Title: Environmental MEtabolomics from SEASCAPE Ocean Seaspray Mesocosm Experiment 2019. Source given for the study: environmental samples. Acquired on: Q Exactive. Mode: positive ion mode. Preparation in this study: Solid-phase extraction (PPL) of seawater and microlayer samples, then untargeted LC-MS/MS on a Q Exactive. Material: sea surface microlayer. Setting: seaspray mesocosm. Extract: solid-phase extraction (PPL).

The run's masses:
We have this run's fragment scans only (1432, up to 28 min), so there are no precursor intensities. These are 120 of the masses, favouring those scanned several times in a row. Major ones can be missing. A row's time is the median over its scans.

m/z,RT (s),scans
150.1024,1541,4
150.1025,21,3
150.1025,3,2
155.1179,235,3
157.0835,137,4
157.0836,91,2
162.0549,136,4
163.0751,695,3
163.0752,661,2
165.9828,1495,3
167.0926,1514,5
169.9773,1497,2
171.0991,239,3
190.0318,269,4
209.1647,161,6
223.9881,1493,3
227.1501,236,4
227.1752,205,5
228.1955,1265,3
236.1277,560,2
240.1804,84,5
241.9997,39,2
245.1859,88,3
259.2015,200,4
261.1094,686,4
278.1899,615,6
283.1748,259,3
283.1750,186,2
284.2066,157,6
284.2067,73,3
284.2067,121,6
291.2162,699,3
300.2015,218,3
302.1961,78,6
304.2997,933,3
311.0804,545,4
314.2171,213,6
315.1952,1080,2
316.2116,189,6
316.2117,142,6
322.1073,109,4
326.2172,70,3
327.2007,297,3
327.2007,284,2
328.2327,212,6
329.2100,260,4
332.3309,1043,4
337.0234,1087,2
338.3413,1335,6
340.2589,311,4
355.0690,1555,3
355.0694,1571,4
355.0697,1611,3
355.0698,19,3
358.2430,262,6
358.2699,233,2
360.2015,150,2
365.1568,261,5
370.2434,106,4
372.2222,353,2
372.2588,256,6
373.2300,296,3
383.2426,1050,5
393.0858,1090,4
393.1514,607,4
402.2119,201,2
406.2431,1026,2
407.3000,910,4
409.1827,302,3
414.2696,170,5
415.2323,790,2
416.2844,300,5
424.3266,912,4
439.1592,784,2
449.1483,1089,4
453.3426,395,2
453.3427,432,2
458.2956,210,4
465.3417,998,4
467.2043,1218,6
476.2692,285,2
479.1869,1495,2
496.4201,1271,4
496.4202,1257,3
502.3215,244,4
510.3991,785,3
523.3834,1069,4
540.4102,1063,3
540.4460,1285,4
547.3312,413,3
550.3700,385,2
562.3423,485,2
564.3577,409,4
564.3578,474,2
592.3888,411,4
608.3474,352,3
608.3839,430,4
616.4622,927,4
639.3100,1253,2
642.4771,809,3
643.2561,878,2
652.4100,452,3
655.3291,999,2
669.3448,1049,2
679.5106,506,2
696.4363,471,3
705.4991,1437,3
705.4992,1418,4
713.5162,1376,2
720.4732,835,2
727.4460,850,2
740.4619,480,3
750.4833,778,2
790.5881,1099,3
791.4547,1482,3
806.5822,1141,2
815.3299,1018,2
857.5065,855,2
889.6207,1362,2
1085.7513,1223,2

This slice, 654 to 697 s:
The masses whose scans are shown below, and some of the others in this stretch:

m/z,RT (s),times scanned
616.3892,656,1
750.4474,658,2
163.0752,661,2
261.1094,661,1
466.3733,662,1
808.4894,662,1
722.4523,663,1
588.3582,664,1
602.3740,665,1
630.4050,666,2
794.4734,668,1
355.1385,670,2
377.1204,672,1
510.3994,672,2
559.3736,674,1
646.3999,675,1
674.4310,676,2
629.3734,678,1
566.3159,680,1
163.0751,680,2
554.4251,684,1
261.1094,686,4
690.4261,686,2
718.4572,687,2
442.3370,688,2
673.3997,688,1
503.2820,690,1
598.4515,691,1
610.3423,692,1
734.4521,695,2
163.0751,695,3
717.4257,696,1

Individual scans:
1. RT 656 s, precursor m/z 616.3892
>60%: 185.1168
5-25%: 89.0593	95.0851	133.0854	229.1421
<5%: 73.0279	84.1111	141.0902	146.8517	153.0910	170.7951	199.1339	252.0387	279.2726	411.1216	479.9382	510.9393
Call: Likely formula C28H54O13 ([M+NH4]+, ion C28H58NO13+).
Peak assignments:
73.0279: C3H5O2+
89.0593: C4H9O2+
95.0851: C7H11+
133.0854: C6H13O3+
185.1168: C10H17O3+
229.1421: C12H21O4+

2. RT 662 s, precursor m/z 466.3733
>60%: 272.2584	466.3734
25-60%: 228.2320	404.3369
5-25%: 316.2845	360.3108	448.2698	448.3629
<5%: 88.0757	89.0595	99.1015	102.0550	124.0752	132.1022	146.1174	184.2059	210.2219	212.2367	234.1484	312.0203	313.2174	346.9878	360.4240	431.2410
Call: Best ion formula, uncertain: C24H52NO7+.
Peak assignments:
228.2320: C14H30NO+
272.2584: C16H34NO2+
316.2845: C18H38NO3+
360.3108: C20H42NO4+
404.3369: C22H46NO5+
448.3629: C24H50NO6+
466.3734: precursor

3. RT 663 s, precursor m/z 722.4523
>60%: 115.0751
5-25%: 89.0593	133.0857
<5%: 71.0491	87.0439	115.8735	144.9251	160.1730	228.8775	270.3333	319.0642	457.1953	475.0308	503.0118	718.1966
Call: By mass alone: 133.0857 C6H13O3+, 115.0751 C6H11O2+, 89.0593 C4H9O2+. Possible markers: 89.0593 (polyethylene glycol unit). Candidate ion formulas, none certain: C32H68NO16+, score 0.49.

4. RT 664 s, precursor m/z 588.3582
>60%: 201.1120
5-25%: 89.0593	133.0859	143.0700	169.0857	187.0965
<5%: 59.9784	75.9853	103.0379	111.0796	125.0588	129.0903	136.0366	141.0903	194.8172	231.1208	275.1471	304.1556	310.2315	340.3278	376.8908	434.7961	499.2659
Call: Likely formula C26H50O13 ([M+NH4]+, ion C26H54NO13+).
Chance of each structure for C26H50O13 [M+NH4]+:
COC(=O)CCCCCC(=O)OCCOCCOCCOCCOCCOCCOCCOCCOCCO (in silico) 10%
none of these 90%
Peak assignments:
89.0593: C4H9O2+
133.0859: C6H13O3+
143.0700: C7H11O3+
169.0857: C9H13O3+
187.0965: C9H15O4+
201.1120: C10H17O4+

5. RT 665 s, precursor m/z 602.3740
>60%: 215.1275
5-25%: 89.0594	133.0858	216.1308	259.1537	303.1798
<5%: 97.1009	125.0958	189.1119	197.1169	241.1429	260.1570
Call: Likely formula C27H52O13 ([M+NH4]+, ion C27H56NO13+).
Chance of each structure for C27H52O13 [M+NH4]+:
O=C(O)CCCCCCCC(=O)OCCOCCOCCOCCOCCOCCOCCOCCOCCO (in silico) 15%
O=C(CCCCCCCC(=O)OCCOCCOCCOCCOCCO)OCCOCCOCCOCCO (in silico) 7%
none of these 78%
Peak assignments:
89.0594: C4H9O2+
125.0958: C8H13O+
133.0858: C6H13O3+
197.1169: C11H17O3+
215.1275: C11H19O4+
259.1537: C13H23O5+
303.1798: C15H27O6+

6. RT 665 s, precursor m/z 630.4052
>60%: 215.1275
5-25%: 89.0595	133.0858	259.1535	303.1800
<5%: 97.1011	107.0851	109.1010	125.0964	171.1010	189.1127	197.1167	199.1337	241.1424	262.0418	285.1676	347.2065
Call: Likely formula C29H56O13 ([M+NH4]+, ion C29H60NO13+).
Peak assignments:
89.0595: C4H9O2+
133.0858: C6H13O3+
197.1167: C11H17O3+
215.1275: C11H19O4+
259.1535: C13H23O5+
303.1800: C15H27O6+

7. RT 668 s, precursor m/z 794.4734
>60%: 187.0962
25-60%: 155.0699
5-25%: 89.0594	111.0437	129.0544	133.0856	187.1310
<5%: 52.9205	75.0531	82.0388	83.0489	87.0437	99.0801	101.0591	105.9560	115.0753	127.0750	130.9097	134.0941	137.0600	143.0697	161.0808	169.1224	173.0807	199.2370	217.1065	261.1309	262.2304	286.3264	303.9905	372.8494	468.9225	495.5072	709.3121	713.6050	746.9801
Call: By mass alone: 155.0699 C8H11O3+, 133.0856 C6H13O3+, 129.0544 C6H9O3+, 111.0437 C6H7O2+, 89.0594 C4H9O2+. Possible markers: 89.0594 (polyethylene glycol unit).

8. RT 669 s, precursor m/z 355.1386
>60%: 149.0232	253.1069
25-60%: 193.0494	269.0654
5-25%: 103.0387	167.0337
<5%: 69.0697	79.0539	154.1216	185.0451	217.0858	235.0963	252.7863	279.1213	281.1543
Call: Likely formula C17H22O8 ([M+H]+, ion C17H23O8+). Class: Benzene and substituted derivatives.
Peak assignments:
103.0387: C4H7O3+
149.0232: C8H5O3+
167.0337: C8H7O4+
193.0494: C10H9O4+
253.1069: C13H17O5+
269.0654: C12H13O7+
279.1213: C15H19O5+

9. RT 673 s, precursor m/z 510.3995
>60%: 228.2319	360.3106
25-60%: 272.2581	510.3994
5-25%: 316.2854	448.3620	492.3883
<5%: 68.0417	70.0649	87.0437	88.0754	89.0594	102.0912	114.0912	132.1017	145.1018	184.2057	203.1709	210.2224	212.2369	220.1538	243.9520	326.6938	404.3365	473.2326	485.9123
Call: Likely formula C26H55NO8 ([M+H]+, ion C26H56NO8+).
Chance of each structure for C26H55NO8 [M+H]+:
CCCCCCCCCCN(CCOCCOCCOCCO)CCOCCOCCOCCO 50%
none of these 50%
Peak assignments:
228.2319: C14H30NO+
272.2581: C16H34NO2+
360.3106: C20H42NO4+
448.3620: C24H50NO6+
492.3883: C26H54NO7+
510.3994: precursor

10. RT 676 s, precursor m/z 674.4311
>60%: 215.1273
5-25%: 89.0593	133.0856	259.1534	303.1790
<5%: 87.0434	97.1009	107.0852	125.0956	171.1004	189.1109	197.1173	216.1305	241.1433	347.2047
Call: Likely formula C31H60O14 ([M+NH4]+, ion C31H64NO14+).
Peak assignments:
89.0593: C4H9O2+
125.0956: C8H13O+
133.0856: C6H13O3+
197.1173: C11H17O3+
215.1273: C11H19O4+
241.1433: C13H21O4+
259.1534: C13H23O5+
303.1790: C15H27O6+

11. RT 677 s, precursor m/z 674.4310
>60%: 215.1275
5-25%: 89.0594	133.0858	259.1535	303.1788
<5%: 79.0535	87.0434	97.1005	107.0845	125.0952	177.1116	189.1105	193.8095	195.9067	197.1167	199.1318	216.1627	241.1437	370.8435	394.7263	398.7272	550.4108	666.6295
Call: Likely formula C31H60O14 ([M+NH4]+, ion C31H64NO14+).
Peak assignments:
89.0594: C4H9O2+
133.0858: C6H13O3+
197.1167: C11H17O3+
215.1275: C11H19O4+
241.1437: C13H21O4+
259.1535: C13H23O5+
303.1788: C15H27O6+

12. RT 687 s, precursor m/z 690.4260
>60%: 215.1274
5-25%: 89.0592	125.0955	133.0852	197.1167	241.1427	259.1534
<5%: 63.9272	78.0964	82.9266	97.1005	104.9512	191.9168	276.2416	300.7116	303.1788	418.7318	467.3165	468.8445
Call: Likely formula C31H60O15 ([M+NH4]+, ion C31H64NO15+).
Chance of each structure for C31H60O15 [M+NH4]+:
O=C(O)CCCCCCCC(=O)OCCOCCOCCOCCOCCOCCOCCOCCOCCOCCOCCO (in silico) 20%
none of these 80%
Peak assignments:
89.0592: C4H9O2+
97.1005: C7H13+
125.0955: C8H13O+
133.0852: C6H13O3+
197.1167: C11H17O3+
215.1274: C11H19O4+
241.1427: C13H21O4+
259.1534: C13H23O5+

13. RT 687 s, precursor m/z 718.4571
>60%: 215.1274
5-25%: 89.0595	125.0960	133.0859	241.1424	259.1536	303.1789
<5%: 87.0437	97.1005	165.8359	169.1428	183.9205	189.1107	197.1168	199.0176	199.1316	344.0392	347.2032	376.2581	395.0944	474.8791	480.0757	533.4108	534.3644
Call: Likely formula C33H64O15 ([M+NH4]+, ion C33H68NO15+).
Peak assignments:
89.0595: C4H9O2+
125.0960: C8H13O+
133.0859: C6H13O3+
215.1274: C11H19O4+
241.1424: C13H21O4+
259.1536: C13H23O5+
303.1789: C15H27O6+

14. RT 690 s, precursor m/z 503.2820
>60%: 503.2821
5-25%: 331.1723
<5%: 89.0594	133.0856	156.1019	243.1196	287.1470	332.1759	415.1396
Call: By mass alone: 133.0856 C6H13O3+, 89.0594 C4H9O2+.

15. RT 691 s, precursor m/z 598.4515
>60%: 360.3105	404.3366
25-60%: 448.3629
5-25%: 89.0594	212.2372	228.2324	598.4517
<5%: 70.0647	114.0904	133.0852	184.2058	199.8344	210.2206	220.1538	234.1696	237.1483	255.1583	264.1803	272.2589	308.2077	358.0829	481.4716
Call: Likely formula C15H30O5 ([2M+NH4]+, ion C30H64NO10+). This ion alone may not settle the call.
Peak assignments:
89.0594: C4H9O2+
212.2372: C14H30N+
228.2324: C14H30NO+
255.1583: C14H23O4+
360.3105: C20H42NO4+
404.3366: C22H46NO5+
448.3629: C24H50NO6+
598.4517: precursor

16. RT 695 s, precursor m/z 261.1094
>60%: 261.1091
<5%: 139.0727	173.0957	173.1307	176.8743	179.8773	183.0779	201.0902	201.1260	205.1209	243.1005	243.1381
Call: The ion is C13H18NaO4+.
Peak assignments:
139.0727: C6H12NaO2+
173.0957: C12H13O+
183.0779: C11H12NaO+
201.0902: C13H13O2+
261.1091: precursor

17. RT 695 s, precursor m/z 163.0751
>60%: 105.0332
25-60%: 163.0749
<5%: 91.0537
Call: Likely formula C10H10O2 ([M+H]+, ion C10H11O2+). Class: Benzene and substituted derivatives.
Chance of each structure for C10H10O2 [M+H]+:
Allyl benzoate, C=CCOC(=O)c1ccccc1 34%
1-hexa-1,3,5-triynoxybutan-2-ol, C#CC#CC#COCC(O)CC 15%
Benzoylacetone, CC(=O)CC(=O)c1ccccc1 15%
none of these 36%
Peak assignments:
105.0332: C7H5O+
163.0749: precursor

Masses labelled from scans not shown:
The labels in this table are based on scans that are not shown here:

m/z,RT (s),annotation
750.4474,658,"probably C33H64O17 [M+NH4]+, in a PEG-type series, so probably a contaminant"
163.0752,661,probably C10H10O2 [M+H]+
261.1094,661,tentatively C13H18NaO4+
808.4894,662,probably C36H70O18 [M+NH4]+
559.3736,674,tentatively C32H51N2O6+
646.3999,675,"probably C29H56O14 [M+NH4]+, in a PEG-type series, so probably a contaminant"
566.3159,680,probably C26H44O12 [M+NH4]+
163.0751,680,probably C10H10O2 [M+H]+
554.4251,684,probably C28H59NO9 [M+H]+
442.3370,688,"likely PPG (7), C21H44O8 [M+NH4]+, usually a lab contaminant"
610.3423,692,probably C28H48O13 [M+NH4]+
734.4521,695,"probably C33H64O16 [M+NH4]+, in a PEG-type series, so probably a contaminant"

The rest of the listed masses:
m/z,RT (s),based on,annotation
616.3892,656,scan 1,probably C28H54O13 [M+NH4]+
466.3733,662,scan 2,tentatively C24H52NO7+
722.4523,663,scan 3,no label
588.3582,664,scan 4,probably C26H50O13 [M+NH4]+
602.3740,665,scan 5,"probably C27H52O13 [M+NH4]+, in a PEG-type series, so probably a contaminant"
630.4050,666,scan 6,probably C29H56O13 [M+NH4]+
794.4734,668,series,"probably a PEG-type polymer or detergent, one of a series with steps of C2H4O"
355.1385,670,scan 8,probably C17H22O8 [M+H]+
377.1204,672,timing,probably [M+Na]+ of the molecule that gives 355.1385 (C17H22O8)
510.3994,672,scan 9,probably C26H55NO8 [M+H]+
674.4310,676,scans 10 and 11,probably C31H60O14 [M+NH4]+
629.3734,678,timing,"probably [M+H]+ of the molecule that gives 646.3999 (C29H56O14), in a PEG-type series, so probably a contaminant"
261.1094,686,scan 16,C13H18NaO4+
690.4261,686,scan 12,"probably C31H60O15 [M+NH4]+, in a PEG-type series, so probably a contaminant"
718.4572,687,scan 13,probably C33H64O15 [M+NH4]+
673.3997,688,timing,"probably [M+H]+ of the molecule that gives 690.4261 (C31H60O15), in a PEG-type series, so probably a contaminant"
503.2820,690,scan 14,no label
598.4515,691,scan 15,probably C15H30O5 [2M+NH4]+
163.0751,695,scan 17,probably C10H10O2 [M+H]+
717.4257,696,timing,"probably [M+H]+ of the molecule that gives 734.4521 (C33H64O16), in a PEG-type series, so probably a contaminant"

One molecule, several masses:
- At 670 s, 2 masses probably come from one molecule, C17H22O8: 355.1385 [M+H]+ and 377.1204 [M+Na]+.
- At 675 s, 2 masses probably come from one molecule, C29H56O14, in a PEG-type series, so probably a contaminant: 646.3999 [M+NH4]+ and 629.3734 [M+H]+.
- At 686 s, 2 masses probably come from one molecule, C31H60O15, in a PEG-type series, so probably a contaminant: 690.4261 [M+NH4]+ and 673.3997 [M+H]+.
- At 695 s, 2 masses probably come from one molecule, C33H64O16, in a PEG-type series, so probably a contaminant: 734.4521 [M+NH4]+ and 717.4257 [M+H]+.